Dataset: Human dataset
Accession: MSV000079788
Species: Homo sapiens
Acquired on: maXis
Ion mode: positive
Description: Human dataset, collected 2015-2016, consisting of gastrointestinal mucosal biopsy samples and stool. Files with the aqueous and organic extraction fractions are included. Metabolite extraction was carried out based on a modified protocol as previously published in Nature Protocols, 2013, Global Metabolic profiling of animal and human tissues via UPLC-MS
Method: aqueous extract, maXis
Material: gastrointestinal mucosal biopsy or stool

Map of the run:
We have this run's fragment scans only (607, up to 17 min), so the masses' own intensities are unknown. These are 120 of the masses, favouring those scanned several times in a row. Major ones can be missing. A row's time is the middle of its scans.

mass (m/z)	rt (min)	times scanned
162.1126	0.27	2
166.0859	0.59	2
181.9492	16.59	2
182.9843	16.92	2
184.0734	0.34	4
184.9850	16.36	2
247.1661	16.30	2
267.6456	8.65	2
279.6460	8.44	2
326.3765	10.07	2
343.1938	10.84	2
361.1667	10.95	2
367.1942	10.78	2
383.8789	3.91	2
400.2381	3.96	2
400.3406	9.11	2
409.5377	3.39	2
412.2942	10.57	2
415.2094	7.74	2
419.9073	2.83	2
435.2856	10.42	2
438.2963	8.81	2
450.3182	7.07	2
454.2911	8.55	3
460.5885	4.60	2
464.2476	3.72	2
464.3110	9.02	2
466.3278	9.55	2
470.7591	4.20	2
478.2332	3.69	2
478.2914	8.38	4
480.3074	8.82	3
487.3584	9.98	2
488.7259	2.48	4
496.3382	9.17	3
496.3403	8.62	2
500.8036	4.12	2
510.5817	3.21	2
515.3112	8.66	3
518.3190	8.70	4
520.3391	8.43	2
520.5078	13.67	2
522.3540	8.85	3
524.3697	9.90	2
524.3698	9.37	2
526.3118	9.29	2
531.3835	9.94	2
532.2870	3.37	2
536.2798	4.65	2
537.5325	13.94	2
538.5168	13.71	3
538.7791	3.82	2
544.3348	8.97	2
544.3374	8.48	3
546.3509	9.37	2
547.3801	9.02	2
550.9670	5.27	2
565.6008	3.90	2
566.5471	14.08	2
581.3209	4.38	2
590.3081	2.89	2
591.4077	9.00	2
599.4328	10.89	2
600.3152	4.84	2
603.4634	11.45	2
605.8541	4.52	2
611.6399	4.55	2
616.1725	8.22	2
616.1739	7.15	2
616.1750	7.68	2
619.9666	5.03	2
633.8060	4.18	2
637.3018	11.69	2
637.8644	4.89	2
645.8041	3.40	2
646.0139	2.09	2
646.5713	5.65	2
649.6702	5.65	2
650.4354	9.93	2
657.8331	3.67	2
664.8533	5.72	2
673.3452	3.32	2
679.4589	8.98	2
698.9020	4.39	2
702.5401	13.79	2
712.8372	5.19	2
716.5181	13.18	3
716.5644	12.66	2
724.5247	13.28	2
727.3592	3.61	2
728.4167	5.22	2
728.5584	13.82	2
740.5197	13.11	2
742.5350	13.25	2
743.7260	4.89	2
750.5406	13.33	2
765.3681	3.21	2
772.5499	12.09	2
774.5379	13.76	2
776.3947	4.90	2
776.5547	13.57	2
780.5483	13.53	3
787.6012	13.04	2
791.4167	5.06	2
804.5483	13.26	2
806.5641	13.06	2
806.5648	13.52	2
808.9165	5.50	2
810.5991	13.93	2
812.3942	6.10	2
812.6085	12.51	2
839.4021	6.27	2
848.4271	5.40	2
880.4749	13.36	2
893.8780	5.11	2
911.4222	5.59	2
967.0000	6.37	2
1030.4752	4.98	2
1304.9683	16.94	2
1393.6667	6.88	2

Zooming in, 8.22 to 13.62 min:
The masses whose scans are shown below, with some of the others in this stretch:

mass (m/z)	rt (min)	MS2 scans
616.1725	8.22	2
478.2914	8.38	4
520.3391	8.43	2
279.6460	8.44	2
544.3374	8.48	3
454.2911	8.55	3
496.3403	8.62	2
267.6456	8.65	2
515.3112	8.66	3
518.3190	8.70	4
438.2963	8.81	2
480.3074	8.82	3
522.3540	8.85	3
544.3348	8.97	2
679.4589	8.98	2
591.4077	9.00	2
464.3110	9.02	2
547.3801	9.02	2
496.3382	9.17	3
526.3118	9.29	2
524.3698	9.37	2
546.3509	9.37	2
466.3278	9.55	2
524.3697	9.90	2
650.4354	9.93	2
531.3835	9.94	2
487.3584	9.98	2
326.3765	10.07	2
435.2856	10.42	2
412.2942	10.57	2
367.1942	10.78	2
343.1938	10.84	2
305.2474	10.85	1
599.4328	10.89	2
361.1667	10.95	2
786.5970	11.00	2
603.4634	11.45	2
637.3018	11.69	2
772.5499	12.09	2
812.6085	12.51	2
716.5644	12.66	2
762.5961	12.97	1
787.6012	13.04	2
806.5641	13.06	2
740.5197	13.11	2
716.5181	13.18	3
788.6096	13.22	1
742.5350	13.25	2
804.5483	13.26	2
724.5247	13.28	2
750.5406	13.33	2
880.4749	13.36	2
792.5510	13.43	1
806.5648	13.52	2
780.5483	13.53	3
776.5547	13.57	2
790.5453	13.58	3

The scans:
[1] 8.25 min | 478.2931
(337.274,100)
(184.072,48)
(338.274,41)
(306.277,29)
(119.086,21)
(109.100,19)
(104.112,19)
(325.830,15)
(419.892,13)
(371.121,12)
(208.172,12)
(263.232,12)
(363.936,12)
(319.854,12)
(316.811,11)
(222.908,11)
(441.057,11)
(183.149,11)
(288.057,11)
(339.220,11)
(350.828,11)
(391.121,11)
Best ion formula, uncertain: C23H45NO7P+. Class: Glycerophospholipids.
Peaks:
337.274 C21H37O3+
306.277 C20H36NO+
184.072 C5H15NO4P+
119.086 C9H11+
109.100 C8H13+

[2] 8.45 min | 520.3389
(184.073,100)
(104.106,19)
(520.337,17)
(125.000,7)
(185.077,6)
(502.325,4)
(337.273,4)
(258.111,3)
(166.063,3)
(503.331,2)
Fragments are those of a lysophosphatidylcholine. Mass fits LPC 18:2, C26H50NO7P, as [M+H]+.
Peaks:
520.337 C26H51NO7P+ precursor
502.325 C26H49NO6P+ loss of H2O
337.273 C21H37O3+
184.073 C5H15NO4P+
125.000 C2H6O4P+
104.106 C5H14NO+

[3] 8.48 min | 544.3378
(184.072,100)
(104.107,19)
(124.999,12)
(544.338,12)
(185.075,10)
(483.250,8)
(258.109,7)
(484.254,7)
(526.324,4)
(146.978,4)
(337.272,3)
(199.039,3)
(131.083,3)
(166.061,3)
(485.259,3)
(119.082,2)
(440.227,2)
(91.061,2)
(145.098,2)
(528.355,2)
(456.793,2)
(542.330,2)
Probably LPC 20:4, C28H50NO7P, as [M+H]+.
Peaks:
544.338 C28H51NO7P+ precursor
526.324 C28H49NO6P+ loss of H2O
258.109 C8H21NO6P+
184.072 C5H15NO4P+
124.999 C2H6O4P+
104.107 C5H14NO+

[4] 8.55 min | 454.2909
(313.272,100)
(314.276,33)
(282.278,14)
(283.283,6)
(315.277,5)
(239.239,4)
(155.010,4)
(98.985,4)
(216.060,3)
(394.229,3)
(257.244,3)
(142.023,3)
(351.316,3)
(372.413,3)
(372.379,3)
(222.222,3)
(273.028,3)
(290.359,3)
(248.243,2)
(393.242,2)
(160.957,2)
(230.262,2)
LPE 16:0, C21H44NO7P, [M+H]+; lysophosphatidylethanolamine by its class-specific fragments. Branching and the place of the chain on the backbone are not determined.
Peaks:
313.272 C19H37O3+
282.278 C18H36NO+

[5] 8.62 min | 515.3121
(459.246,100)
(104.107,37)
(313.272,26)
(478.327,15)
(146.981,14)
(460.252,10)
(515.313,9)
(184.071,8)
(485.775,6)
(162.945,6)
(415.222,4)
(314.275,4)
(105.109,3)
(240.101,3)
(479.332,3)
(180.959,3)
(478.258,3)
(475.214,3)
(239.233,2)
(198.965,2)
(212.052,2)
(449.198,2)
Neutral losses: C4H8 to 459.246. Small ions: 104.107 C5H14NO+. Commonly read as 104.107 (choline), though other structures fit.

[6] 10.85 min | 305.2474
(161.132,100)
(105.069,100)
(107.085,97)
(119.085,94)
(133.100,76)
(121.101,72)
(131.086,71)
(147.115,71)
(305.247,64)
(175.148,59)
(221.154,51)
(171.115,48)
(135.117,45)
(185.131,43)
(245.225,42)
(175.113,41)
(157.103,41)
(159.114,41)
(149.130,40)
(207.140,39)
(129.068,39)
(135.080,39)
Ion formula C20H33O2+; adduct and structure open.
Peaks:
305.247 C20H33O2+ precursor
245.225 C18H29+ loss of C2H4O2
221.154 C14H21O2+ loss of C6H12
175.148 C13H19+
161.132 C12H17+
147.115 C11H15+
135.117 C10H15+
135.080 C9H11O+
133.100 C10H13+
131.086 C10H11+
121.101 C9H13+
119.085 C9H11+
107.085 C8H11+
105.069 C8H9+

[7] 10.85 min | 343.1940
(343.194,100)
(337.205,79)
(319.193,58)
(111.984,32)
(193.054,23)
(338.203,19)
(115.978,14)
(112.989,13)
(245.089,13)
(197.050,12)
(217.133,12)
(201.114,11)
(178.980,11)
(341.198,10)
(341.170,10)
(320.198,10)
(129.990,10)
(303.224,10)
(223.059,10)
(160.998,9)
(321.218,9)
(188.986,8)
Unknown.

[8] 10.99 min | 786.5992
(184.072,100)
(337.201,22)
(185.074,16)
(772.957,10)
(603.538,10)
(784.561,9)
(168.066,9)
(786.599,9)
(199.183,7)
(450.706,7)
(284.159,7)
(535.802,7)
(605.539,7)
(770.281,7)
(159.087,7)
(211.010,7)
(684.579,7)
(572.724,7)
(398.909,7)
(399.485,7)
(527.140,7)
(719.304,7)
Best ion formula, uncertain: C44H85NO8P+.
Peaks:
786.599 C44H85NO8P+ precursor
337.201 C19H29O5+
284.159 C11H27NO5P+
184.072 C5H15NO4P+
168.066 C8H10NO3+

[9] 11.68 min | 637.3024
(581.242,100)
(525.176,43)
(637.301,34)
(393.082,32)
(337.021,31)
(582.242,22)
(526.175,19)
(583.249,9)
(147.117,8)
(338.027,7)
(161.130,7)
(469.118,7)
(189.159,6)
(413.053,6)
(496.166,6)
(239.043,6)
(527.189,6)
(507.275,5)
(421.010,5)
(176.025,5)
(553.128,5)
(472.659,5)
Best ion formula, uncertain: C33H51O8P2+.
Chance of each structure for C33H50O8P2 [M+H]+:
CC(C)(C)c1ccc(OP2(=O)OCC3(CO2)COP(=O)(Oc2ccc(C(C)(C)C)cc2C(C)(C)C)OC3)c(C(C)(C)C)c1 (47%)
not listed (53%)
Peaks:
637.301 C33H51O8P2+ precursor
581.242 C29H43O8P2+ loss of C4H8
525.176 C25H35O8P2+
469.118 C21H27O8P2+
413.053 C17H19O8P2+
393.082 C15H23O8P2+
239.043 C4H17O7P2+
147.117 C11H15+

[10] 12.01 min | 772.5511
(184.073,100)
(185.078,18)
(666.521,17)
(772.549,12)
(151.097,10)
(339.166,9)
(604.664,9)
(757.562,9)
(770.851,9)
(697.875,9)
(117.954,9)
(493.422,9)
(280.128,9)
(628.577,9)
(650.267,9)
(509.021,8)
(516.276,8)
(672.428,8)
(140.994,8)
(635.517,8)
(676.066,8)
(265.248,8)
Best ion formula, uncertain: C42H79NO9P+. A better scan would help confirm this.
Peaks:
772.549 C42H79NO9P+ precursor
666.521 C39H73NO5P+
635.517 C39H72O4P+
493.422 C31H57O4+
280.128 C11H23NO5P+
184.073 C5H15NO4P+
151.097 C6H15O4+
140.994 C2H6O5P+

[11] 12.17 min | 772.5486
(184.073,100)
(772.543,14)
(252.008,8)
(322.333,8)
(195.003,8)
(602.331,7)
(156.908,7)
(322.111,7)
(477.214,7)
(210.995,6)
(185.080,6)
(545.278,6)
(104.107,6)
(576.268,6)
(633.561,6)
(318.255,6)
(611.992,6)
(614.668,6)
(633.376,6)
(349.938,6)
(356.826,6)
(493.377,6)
Probably PC 34:3;O, C42H78NO9P, as [M+H]+.
Peaks:
772.543 C42H79NO9P+ precursor
493.377 C30H54O3P+
185.080 C9H13O4+
184.073 C5H15NO4P+
104.107 C5H14NO+

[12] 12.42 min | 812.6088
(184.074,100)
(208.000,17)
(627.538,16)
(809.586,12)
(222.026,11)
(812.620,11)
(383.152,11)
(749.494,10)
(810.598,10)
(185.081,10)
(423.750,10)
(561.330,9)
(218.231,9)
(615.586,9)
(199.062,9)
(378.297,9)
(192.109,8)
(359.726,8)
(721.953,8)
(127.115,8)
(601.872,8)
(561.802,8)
A weak lead: PC 38:3, C46H86NO8P, [M+H]+. A better scan would help confirm this.
Peaks:
812.620 C46H87NO8P+ precursor
627.538 C41H71O4+
378.297 C23H40NO3+
208.000 C5H7NO6P+
185.081 C9H13O4+
184.074 C5H15NO4P+

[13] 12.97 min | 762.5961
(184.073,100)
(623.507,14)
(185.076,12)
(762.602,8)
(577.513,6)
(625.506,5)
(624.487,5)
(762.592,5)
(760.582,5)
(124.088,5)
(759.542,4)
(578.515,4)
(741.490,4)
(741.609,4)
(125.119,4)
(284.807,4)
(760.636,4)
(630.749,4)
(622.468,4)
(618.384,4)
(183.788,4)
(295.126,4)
Lipid: PC 34:0 (C42H84NO8P, [M+H]+). Sum composition; the individual chains are not resolved.
Peaks:
762.602 C42H85NO8P+ precursor
762.592 C42H85NO8P+ precursor
578.515 C36H68NO4+
577.513 C37H69O4+
184.073 C5H15NO4P+

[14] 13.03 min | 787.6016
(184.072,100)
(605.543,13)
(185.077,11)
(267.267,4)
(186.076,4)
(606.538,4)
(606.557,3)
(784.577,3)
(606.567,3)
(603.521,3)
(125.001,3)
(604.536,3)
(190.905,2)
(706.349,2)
Ion formula C44H85NO8P+; adduct and structure open. The selected precursor is its M+1 isotope peak.

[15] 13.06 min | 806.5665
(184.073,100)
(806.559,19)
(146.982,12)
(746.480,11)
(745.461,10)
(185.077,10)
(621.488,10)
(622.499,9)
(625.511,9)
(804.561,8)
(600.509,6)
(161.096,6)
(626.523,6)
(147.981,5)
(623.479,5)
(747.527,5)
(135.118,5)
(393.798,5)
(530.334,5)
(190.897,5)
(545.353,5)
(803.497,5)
Ion C46H81NO8P+, likely [M+H]+ of C46H80NO8P; structure open.
Peaks:
806.559 C46H81NO8P+ precursor
747.527 C44H76O7P+ loss of C2H5NO
600.509 C35H71NO4P+
184.073 C5H15NO4P+
161.096 C11H13O+
135.118 C10H15+

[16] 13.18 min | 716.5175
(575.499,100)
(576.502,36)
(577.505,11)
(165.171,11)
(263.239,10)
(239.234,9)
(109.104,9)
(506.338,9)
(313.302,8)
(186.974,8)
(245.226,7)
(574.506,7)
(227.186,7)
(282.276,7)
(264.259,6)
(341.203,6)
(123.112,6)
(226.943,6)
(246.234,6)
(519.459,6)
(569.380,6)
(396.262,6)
phosphatidylethanolamine; PE 34:2; C39H74NO8P; [M+H]+. Sum composition; the individual chains are not resolved.
Peaks:
575.499 C37H67O4+
245.226 C18H29+

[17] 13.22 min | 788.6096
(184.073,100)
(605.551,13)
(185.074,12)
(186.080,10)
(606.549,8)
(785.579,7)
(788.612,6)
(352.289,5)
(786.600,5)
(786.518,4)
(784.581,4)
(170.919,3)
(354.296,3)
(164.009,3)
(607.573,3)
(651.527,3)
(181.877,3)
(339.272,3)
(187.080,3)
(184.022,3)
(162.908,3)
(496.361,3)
Ion C44H87NO8P+, likely [M+H]+ of C44H86NO8P; structure open.
Peaks:
788.612 C44H87NO8P+ precursor
184.073 C5H15NO4P+

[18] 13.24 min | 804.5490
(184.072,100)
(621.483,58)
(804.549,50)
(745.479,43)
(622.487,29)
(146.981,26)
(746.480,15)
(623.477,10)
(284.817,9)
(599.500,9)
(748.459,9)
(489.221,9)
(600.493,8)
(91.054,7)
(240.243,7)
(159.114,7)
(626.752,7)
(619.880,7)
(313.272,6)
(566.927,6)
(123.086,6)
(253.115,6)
Best ion formula, uncertain: C44H80NNaO8P+.
Peaks:
804.549 C44H80NNaO8P+ precursor
745.479 C41H71NaO8P+ loss of C3H9N
313.272 C19H37O3+
146.981 C2H5NaO4P+
91.054 C7H7+

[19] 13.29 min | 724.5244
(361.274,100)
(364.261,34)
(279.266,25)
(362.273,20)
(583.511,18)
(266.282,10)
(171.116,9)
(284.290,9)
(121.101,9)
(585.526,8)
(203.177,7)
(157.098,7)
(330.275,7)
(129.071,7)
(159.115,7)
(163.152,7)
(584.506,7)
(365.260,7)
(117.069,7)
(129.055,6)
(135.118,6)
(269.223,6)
Lipid PE O-36:5 (C41H74NO7P, [M+H]+); chains and positions are not fixed.
Peaks:
585.526 C39H69O3+
583.511 C39H67O3+
361.274 C23H37O3+
279.266 C19H35O+
266.282 C18H36N+
203.177 C15H23+
171.116 C13H15+
159.115 C12H15+
135.118 C10H15+
129.055 C6H9O3+
121.101 C9H13+
117.069 C9H9+

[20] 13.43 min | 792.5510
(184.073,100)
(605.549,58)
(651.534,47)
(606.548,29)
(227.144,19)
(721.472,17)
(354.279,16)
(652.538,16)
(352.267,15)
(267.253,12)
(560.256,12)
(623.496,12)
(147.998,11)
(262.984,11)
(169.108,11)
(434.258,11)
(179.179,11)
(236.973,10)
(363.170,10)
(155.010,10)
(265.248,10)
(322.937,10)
Best ion formula, uncertain: C45H79NO8P+.
Peaks:
721.472 C41H70O8P+ loss of C4H9N
651.534 C43H71O4+
605.549 C39H73O4+
363.170 C20H28O4P+
227.144 C16H19O+
184.073 C5H15NO4P+
179.179 C13H23+
155.010 C3H8O5P+

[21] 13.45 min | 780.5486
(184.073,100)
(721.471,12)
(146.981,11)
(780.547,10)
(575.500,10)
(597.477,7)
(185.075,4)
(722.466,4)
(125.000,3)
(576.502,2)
Best ion formula, uncertain: C42H80NNaO8P+.
Peaks:
780.547 C42H80NNaO8P+ precursor
721.471 C39H71NaO8P+ loss of C3H9N
146.981 C2H5NaO4P+

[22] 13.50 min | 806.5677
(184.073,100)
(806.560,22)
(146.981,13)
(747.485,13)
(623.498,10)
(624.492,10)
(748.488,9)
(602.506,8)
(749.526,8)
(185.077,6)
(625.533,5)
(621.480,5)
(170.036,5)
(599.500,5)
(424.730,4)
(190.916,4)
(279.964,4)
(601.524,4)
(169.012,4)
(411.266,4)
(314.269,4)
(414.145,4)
Ion C46H81NO8P+, likely [M+H]+ of C46H80NO8P; structure open.
Peaks:
806.560 C46H81NO8P+ precursor
748.488 C42H71NO8P+ loss of C4H10
621.480 C34H70O7P+
599.500 C39H67O4+
184.073 C5H15NO4P+

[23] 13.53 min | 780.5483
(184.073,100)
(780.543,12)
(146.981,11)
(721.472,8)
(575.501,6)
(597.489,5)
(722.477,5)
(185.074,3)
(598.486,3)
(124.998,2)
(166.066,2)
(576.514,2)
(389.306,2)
Best ion formula, uncertain: C42H80NNaO8P+.
Peaks:
780.543 C42H80NNaO8P+ precursor
722.477 C38H70NNaO8P+ loss of C4H10
721.472 C39H71NaO8P+ loss of C3H9N
146.981 C2H5NaO4P+

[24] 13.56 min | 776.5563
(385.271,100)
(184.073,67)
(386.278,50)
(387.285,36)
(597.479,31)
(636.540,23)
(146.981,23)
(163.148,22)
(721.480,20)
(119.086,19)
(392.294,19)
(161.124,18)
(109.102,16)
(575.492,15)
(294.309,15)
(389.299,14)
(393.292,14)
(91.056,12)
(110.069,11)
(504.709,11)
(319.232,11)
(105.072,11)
Best ion formula, uncertain: C45H79NO7P+.
Peaks:
387.285 C25H39O3+
386.278 C21H41NO3P+
184.073 C5H15NO4P+
163.148 C12H19+
119.086 C9H11+
109.102 C8H13+

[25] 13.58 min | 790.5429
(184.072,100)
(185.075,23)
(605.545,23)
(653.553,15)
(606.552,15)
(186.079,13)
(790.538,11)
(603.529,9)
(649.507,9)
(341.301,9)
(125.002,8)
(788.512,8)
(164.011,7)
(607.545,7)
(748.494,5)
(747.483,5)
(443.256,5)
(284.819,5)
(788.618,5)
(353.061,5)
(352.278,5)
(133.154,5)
Best ion formula, uncertain: C45H77NO8P+. The call may need more than this one scan.
Peaks:
790.538 C45H77NO8P+ precursor
748.494 C42H71NO8P+ loss of C3H6
653.553 C43H73O4+
607.545 C42H71O2+
443.256 C23H40O6P+
184.072 C5H15NO4P+
164.011 C4H7NO4P+

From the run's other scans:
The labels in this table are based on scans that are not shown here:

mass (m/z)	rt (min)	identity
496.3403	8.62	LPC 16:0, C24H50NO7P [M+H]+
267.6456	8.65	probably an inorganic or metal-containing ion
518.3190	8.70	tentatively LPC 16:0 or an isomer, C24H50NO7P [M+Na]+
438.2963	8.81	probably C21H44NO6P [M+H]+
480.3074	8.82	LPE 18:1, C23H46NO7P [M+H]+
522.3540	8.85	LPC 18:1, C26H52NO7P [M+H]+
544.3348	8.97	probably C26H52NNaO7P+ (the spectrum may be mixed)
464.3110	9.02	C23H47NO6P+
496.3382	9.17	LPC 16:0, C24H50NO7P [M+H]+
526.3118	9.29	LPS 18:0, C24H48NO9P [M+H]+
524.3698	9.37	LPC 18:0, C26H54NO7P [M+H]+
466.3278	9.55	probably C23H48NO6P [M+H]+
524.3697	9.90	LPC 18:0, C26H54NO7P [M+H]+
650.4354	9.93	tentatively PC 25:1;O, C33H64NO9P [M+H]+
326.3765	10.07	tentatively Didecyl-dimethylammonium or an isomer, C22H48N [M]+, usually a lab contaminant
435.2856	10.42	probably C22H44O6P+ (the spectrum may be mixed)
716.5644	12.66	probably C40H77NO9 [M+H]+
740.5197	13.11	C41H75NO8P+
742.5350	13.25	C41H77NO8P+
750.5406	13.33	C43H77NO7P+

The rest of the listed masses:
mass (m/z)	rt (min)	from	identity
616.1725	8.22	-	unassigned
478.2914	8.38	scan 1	tentatively C23H45NO7P+
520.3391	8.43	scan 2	LPC 18:2, C26H50NO7P [M+H]+
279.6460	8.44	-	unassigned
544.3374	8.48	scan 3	likely LPC 20:4, C28H50NO7P [M+H]+
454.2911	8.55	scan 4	LPE 16:0, C21H44NO7P [M+H]+
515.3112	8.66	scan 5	unassigned
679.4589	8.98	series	probably a PEG-type polymer or detergent, one of a series 44.026 Da apart in neutral mass
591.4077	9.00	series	probably a PEG-type polymer or detergent, one of a series 44.026 Da apart in neutral mass
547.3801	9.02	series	probably a PEG-type polymer or detergent, one of a series 44.026 Da apart in neutral mass
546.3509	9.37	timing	probably [M+Na]+ of the molecule that gives 524.3698 (LPC 18:0)
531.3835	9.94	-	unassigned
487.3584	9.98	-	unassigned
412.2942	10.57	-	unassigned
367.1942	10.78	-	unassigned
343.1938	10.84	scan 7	unassigned
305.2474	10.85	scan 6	C20H33O2+
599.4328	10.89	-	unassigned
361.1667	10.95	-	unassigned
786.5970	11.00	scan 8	tentatively C44H85NO8P+
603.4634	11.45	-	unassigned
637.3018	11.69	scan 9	tentatively C33H51O8P2+
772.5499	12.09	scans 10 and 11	likely PC 34:3;O, C42H78NO9P [M+H]+
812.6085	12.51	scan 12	tentatively PC 38:3, C46H86NO8P [M+H]+
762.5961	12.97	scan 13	PC 34:0, C42H84NO8P [M+H]+
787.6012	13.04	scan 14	perhaps an isotope peak of C44H85NO8P+
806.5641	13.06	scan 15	probably C46H80NO8P [M+H]+
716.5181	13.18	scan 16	PE 34:2, C39H74NO8P [M+H]+
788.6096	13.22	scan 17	probably C44H86NO8P [M+H]+
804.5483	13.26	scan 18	tentatively C44H80NNaO8P+
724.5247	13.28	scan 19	PE O-36:5, C41H74NO7P [M+H]+
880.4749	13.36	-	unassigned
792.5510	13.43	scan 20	tentatively C45H79NO8P+
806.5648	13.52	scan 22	probably C46H80NO8P [M+H]+
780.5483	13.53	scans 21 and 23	tentatively C42H80NNaO8P+
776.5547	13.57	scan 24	tentatively C45H79NO7P+
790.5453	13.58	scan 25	tentatively C45H77NO8P+

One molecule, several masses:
- At 9.37 min, 2 masses probably come from one molecule, LPC 18:0 (C26H54NO7P): 524.3698 [M+H]+ and 546.3509 [M+Na]+.